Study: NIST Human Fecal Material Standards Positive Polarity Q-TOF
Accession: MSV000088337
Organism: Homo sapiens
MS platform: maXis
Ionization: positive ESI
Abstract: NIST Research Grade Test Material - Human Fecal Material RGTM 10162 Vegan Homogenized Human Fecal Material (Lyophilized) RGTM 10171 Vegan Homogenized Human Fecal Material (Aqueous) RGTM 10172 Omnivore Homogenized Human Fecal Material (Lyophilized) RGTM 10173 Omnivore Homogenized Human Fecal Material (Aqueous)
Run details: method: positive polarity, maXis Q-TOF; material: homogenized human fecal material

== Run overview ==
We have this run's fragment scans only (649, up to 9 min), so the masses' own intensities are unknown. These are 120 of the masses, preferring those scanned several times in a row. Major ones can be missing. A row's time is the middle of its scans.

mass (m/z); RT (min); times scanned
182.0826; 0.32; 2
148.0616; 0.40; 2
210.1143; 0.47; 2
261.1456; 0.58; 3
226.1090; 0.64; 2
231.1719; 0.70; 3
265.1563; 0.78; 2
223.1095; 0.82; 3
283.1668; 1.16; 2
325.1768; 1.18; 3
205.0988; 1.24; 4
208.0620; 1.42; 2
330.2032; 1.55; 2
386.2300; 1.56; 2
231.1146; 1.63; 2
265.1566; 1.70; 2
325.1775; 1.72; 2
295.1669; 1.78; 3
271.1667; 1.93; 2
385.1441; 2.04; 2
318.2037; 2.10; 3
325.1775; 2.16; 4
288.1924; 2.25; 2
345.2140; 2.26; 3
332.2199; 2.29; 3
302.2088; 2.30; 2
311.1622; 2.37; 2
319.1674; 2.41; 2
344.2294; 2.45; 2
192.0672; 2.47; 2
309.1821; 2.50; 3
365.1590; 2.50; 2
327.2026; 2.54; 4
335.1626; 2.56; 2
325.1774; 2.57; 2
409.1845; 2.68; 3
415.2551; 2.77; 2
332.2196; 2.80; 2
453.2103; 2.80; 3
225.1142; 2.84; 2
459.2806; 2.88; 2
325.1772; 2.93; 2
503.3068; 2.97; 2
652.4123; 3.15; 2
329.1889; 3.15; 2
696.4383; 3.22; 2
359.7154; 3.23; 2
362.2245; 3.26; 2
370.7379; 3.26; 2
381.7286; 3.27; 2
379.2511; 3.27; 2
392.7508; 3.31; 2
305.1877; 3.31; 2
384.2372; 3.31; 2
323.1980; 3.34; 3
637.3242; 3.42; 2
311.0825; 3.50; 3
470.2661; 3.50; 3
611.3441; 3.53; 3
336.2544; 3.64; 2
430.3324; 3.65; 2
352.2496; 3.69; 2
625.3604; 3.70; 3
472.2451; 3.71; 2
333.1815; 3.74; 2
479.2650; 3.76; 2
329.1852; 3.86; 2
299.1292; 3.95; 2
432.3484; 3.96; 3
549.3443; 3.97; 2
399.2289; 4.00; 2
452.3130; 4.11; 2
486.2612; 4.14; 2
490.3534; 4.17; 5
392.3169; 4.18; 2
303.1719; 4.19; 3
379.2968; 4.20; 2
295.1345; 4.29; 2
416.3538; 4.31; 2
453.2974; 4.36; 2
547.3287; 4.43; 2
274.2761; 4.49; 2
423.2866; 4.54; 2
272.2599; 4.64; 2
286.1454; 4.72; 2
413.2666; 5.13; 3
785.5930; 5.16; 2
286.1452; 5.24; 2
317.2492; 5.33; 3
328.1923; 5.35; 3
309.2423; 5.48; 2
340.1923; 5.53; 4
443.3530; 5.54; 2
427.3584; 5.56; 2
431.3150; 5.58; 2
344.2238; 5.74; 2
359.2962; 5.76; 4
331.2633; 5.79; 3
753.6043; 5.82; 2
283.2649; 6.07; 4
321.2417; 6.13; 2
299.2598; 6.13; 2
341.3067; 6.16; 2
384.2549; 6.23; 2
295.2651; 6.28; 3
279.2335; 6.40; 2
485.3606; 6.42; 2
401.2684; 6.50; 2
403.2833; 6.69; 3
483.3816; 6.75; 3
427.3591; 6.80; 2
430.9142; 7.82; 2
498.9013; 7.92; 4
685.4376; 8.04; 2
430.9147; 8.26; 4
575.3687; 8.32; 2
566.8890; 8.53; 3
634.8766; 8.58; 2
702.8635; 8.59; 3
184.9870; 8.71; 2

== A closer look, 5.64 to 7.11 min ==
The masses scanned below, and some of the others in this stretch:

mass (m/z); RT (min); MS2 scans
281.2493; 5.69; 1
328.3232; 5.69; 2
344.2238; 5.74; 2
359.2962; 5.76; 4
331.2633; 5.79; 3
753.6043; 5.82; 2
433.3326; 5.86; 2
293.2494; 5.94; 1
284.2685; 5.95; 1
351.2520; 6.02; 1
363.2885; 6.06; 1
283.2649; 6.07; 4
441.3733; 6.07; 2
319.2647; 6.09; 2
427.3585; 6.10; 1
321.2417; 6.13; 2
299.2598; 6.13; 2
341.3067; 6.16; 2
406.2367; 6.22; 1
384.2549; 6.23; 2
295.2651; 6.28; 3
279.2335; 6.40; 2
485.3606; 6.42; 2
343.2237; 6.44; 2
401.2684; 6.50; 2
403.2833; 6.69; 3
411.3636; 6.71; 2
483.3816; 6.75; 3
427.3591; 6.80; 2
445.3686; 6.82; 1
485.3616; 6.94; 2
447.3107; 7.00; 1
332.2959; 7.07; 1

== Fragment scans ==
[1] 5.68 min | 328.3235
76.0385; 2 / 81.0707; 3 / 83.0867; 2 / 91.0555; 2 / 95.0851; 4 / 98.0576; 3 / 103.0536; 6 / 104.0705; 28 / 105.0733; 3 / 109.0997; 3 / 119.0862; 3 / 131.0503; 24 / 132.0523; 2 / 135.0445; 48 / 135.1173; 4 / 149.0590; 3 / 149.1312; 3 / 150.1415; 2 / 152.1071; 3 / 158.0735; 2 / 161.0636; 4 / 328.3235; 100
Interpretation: Composition C20H42NO2+; not identified further. A better scan would help confirm this.

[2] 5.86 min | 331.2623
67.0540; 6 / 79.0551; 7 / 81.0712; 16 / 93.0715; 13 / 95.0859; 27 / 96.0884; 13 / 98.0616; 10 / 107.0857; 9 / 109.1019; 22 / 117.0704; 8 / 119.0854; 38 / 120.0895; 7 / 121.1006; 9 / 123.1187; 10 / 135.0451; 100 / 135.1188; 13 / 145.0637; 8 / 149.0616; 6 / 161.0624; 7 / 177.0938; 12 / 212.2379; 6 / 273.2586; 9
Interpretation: By mass alone: 135.1188 C10H15+, 123.1187 C9H15+, 93.0715 C7H9+, 81.0712 C6H9+, 79.0551 C6H7+. Formula: undetermined. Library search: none.

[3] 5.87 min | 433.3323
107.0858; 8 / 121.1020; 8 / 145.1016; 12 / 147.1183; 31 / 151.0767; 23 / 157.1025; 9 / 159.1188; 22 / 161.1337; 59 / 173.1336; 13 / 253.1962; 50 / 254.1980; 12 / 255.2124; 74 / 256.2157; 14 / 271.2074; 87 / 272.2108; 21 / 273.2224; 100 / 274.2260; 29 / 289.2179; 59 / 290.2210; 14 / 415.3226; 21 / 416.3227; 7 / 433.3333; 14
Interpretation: C27H45O4+; most likely C27H44O4 as [M+H]+. No structure assigned.
Annotated peaks:
- 107.0858 = C8H11+
- 121.1020 = C9H13+
- 145.1016 = C11H13+
- 147.1183 = C11H15+
- 151.0767 = C9H11O2+
- 157.1025 = C12H13+
- 159.1188 = C12H15+
- 161.1337 = C12H17+
- 173.1336 = C13H17+
- 255.2124 = C19H27+ loss of C8H18O4
- 271.2074 = C19H27O+ loss of C8H18O3
- 273.2224 = C19H29O+ loss of C8H16O3
- 289.2179 = C19H29O2+ loss of C8H16O2
- 415.3226 = C27H43O3+ loss of H2O
- 433.3333 = C27H45O4+ (precursor)

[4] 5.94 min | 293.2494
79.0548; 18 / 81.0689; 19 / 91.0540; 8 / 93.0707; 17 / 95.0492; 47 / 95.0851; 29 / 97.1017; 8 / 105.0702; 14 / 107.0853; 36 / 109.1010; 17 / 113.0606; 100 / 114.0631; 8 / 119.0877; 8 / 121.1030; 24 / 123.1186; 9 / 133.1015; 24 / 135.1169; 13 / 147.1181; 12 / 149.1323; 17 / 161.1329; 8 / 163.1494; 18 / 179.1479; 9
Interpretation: C19H33O2+; most likely C19H32O2 as [M+H]+. No structure assigned.
Annotated peaks:
- 79.0548 = C6H7+
- 81.0689 = C6H9+
- 91.0540 = C7H7+
- 93.0707 = C7H9+
- 95.0492 = C6H7O+ loss of C13H26O
- 95.0851 = C7H11+ loss of C12H22O2
- 97.1017 = C7H13+ loss of C12H20O2
- 105.0702 = C8H9+ loss of C11H24O2
- 107.0853 = C8H11+ loss of C11H22O2
- 109.1010 = C8H13+ loss of C11H20O2
- 113.0606 = C6H9O2+ loss of C13H24
- 119.0877 = C9H11+ loss of C10H22O2
- 121.1030 = C9H13+ loss of C10H20O2
- 123.1186 = C9H15+ loss of C10H18O2
- 133.1015 = C10H13+ loss of C9H20O2
- 135.1169 = C10H15+ loss of C9H18O2
- 147.1181 = C11H15+ loss of C8H18O2
- 149.1323 = C11H17+ loss of C8H16O2
- 161.1329 = C12H17+ loss of C7H16O2
- 163.1494 = C12H19+ loss of C7H14O2

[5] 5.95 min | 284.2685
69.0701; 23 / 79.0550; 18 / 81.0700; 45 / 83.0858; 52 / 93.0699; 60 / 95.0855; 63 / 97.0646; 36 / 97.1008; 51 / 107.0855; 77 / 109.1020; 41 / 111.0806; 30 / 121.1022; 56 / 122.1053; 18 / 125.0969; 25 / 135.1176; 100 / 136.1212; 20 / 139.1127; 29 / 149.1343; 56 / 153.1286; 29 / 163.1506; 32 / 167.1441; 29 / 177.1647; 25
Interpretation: Composition C18H35O2+; not identified further. What was isolated is the M+1 isotope of that ion.

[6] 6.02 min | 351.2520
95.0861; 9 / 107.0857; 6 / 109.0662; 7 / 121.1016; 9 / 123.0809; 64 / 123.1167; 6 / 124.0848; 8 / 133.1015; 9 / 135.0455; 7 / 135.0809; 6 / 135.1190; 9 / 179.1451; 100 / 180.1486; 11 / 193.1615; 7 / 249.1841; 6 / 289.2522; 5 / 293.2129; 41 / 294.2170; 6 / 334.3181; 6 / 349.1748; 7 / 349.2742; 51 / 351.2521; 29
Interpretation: Best ion formula, uncertain: C19H36NaO4+. This ion alone may not settle the call.
Annotated peaks:
- 95.0861 = C7H11+
- 107.0857 = C8H11+
- 109.0662 = C7H9O+
- 121.1016 = C9H13+
- 123.0809 = C8H11O+
- 133.1015 = C10H13+
- 135.0809 = C9H11O+
- 135.1190 = C10H15+
- 179.1451 = C12H19O+
- 193.1615 = C13H21O+
- 289.2522 = C18H34NaO+ loss of CH2O3
- 351.2521 = C19H36NaO4+ (precursor)

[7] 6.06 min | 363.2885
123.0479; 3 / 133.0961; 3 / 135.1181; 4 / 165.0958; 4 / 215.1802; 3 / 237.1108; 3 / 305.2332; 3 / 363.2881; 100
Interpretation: Best ion formula, uncertain: C21H40NaO3+. This ion alone may not settle the call.

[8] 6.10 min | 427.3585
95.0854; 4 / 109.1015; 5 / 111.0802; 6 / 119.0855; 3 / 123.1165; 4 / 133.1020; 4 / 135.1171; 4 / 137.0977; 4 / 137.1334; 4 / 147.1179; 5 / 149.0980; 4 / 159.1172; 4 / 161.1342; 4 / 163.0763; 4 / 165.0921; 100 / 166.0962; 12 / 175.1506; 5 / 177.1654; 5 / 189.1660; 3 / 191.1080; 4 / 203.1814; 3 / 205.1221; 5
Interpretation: C29H47O2+; most likely C29H46O2 as [M+H]+. No structure assigned.
Annotated peaks:
- 109.1015 = C8H13+
- 111.0802 = C7H11O+
- 123.1165 = C9H15+
- 133.1020 = C10H13+
- 135.1171 = C10H15+
- 137.0977 = C9H13O+
- 147.1179 = C11H15+
- 149.0980 = C10H13O+
- 165.0921 = C10H13O2+
- 175.1506 = C13H19+
- 177.1654 = C13H21+
- 205.1221 = C13H17O2+

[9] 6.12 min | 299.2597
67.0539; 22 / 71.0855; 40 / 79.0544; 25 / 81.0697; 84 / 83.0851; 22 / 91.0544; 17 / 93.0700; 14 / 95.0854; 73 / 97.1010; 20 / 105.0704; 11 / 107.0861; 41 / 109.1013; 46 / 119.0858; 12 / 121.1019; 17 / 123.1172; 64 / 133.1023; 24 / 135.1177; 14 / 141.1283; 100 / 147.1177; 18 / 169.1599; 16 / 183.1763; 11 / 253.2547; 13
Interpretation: Tentatively 10-Oxooctadecanoic acid, CCCCCCCCC(=O)CCCCCCCCC(=O)O (C18H34O3, [M+H]+). Class: Fatty Acyls.
Annotated peaks:
- 67.0539 = C5H7+
- 71.0855 = C5H11+
- 79.0544 = C6H7+
- 81.0697 = C6H9+
- 83.0851 = C6H11+
- 91.0544 = C7H7+
- 93.0700 = C7H9+
- 95.0854 = C7H11+
- 97.1010 = C7H13+
- 105.0704 = C8H9+
- 107.0861 = C8H11+
- 109.1013 = C8H13+ loss of C10H22O3
- 119.0858 = C9H11+
- 121.1019 = C9H13+
- 123.1172 = C9H15+ loss of C9H20O3
- 133.1023 = C10H13+
- 135.1177 = C10H15+
- 141.1283 = C9H17O+ loss of C9H18O2
- 147.1177 = C11H15+
- 169.1599 = C11H21O+ loss of C7H14O2
- 183.1763 = C12H23O+ loss of C6H12O2
- 253.2547 = C17H33O+ loss of CH2O2
Chance of each structure for C18H34O3 [M+H]+:
- 10-Oxooctadecanoic acid, CCCCCCCCC(=O)CCCCCCCCC(=O)O: 0.65
- something else: 0.35

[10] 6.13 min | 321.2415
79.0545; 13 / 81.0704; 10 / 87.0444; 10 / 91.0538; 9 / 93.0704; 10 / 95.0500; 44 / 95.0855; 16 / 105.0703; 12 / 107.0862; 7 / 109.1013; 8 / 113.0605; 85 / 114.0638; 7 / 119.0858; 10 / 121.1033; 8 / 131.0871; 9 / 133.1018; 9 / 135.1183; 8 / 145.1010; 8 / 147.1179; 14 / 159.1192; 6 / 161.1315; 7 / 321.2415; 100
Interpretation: Elutes with scan 9, and the two masses fit one molecule, C18H34O3, as [M+H]+ there and [M+Na]+ here. Tentatively 10-Oxooctadecanoic acid, CCCCCCCCC(=O)CCCCCCCCC(=O)O (C18H34O3, [M+Na]+). Class: Fatty Acyls. This ion alone may not settle the call.
Annotated peaks:
- 79.0545 = C6H7+
- 81.0704 = C6H9+
- 87.0444 = C4H7O2+
- 93.0704 = C7H9+
- 95.0500 = C6H7O+
- 95.0855 = C7H11+
- 105.0703 = C8H9+
- 107.0862 = C8H11+
- 109.1013 = C8H13+
- 113.0605 = C6H9O2+
- 119.0858 = C9H11+
- 121.1033 = C9H13+
- 131.0871 = C10H11+
- 133.1018 = C10H13+
- 135.1183 = C10H15+
- 147.1179 = C11H15+
- 159.1192 = C12H15+
- 321.2415 = C18H34NaO3+ (precursor)

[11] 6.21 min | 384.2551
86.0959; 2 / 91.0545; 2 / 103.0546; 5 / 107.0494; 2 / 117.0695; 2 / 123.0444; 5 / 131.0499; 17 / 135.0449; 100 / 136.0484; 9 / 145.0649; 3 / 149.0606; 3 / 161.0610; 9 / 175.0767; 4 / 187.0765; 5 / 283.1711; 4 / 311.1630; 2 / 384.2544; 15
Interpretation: guineensine, C24H33NO3, [M+H]+, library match (level 2). SMILES CC(C)CNC(=O)C=CC=CCCCCCCC=Cc1ccc2c(c1)OCO2 Chain isomers are possible.
Annotated peaks:
- 86.0959 = C5H12N+
- 91.0545 = C7H7+
- 103.0546 = C8H7+
- 107.0494 = C7H7O+
- 117.0695 = C9H9+
- 123.0444 = C7H7O2+
- 131.0499 = C9H7O+
- 135.0449 = C8H7O2+
- 145.0649 = C10H9O+
- 149.0606 = C9H9O2+
- 161.0610 = C10H9O2+
- 175.0767 = C11H11O2+
- 187.0765 = C12H11O2+ loss of C12H23NO
- 283.1711 = C19H23O2+ loss of C5H11NO
- 311.1630 = C20H23O3+ loss of C4H11N
- 384.2544 = C24H34NO3+ (precursor)

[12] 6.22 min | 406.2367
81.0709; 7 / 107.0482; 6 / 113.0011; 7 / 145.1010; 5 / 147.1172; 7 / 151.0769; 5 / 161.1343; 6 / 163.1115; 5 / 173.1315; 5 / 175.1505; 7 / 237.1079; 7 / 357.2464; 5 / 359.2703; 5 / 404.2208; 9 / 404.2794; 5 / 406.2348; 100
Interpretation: Elutes with scan 11, and together they fit one molecule, C24H33NO3, as [M+H]+ there and [M+Na]+ here. That would make the ion C24H33NNaO3+.
Annotated peaks:
- 81.0709 = C6H9+
- 147.1172 = C11H15+
- 151.0769 = C9H11O2+
- 161.1343 = C12H17+
- 175.1505 = C13H19+
- 357.2464 = C23H33O3+ loss of CNNa
- 406.2348 = C24H33NNaO3+ (precursor)

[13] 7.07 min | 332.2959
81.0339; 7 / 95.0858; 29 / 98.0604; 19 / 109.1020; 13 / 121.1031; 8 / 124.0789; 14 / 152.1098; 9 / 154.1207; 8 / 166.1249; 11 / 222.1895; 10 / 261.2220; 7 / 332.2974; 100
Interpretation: Best ion formula, uncertain: C22H38NO+.
Annotated peaks:
- 81.0339 = C5H5O+
- 95.0858 = C7H11+
- 98.0604 = C5H8NO+
- 109.1020 = C8H13+
- 121.1031 = C9H13+
- 166.1249 = C10H16NO+ loss of C12H22
- 261.2220 = C18H29O+ loss of C4H9N
- 332.2974 = C22H38NO+ (precursor)

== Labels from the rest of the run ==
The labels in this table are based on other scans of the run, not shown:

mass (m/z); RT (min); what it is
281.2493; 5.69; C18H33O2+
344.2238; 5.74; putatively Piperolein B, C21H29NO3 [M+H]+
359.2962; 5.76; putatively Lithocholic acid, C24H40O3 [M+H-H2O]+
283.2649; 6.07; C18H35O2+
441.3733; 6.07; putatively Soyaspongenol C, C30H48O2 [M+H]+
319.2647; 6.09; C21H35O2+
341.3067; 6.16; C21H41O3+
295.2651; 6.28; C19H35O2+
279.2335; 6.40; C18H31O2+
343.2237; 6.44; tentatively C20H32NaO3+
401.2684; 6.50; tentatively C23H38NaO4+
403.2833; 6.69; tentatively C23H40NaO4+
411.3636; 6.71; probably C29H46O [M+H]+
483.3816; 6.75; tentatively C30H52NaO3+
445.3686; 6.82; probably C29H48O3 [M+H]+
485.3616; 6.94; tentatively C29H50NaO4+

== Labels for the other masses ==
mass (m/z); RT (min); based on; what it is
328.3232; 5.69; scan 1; probably C20H42NO2+
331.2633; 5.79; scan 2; unknown
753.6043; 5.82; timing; probably [2M+H]+ of the molecule that gives 359.2962 (putatively Lithocholic acid)
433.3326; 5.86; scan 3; probably C27H44O4 [M+H]+
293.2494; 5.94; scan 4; probably C19H32O2 [M+H]+
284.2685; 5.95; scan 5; perhaps an isotope peak of C18H35O2+
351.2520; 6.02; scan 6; tentatively C19H36NaO4+
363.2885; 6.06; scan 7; tentatively C21H40NaO3+
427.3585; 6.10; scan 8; probably C29H46O2 [M+H]+
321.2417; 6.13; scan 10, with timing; probably [M+Na]+ of the molecule that gives 299.2598 (tentatively 10-Oxooctadecanoic acid)
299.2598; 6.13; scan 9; tentatively 10-Oxooctadecanoic acid, C18H34O3 [M+H]+
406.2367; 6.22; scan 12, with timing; probably [M+Na]+ of the molecule that gives 384.2549 (putatively guineensine or an isomer)
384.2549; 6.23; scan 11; putatively guineensine or an isomer, C24H33NO3 [M+H]+
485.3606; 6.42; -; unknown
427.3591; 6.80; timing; probably [M+H-H2O]+ of the molecule that gives 445.3686 (C29H48O3)
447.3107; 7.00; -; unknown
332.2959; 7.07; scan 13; tentatively C22H38NO+

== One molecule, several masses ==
- At 5.76 min, 2 masses probably come from one molecule, putatively Lithocholic acid (C24H40O3): 359.2962 [M+H-H2O]+ and 753.6043 [2M+H]+.
- At 6.13 min, 2 masses probably come from one molecule, tentatively 10-Oxooctadecanoic acid (C18H34O3): 299.2598 [M+H]+ and 321.2417 [M+Na]+.
- At 6.23 min, 2 masses probably come from one molecule, putatively guineensine or an isomer (C24H33NO3): 384.2549 [M+H]+ and 406.2367 [M+Na]+.
- At 6.82 min, 2 masses probably come from one molecule, C29H48O3: 445.3686 [M+H]+ and 427.3591 [M+H-H2O]+.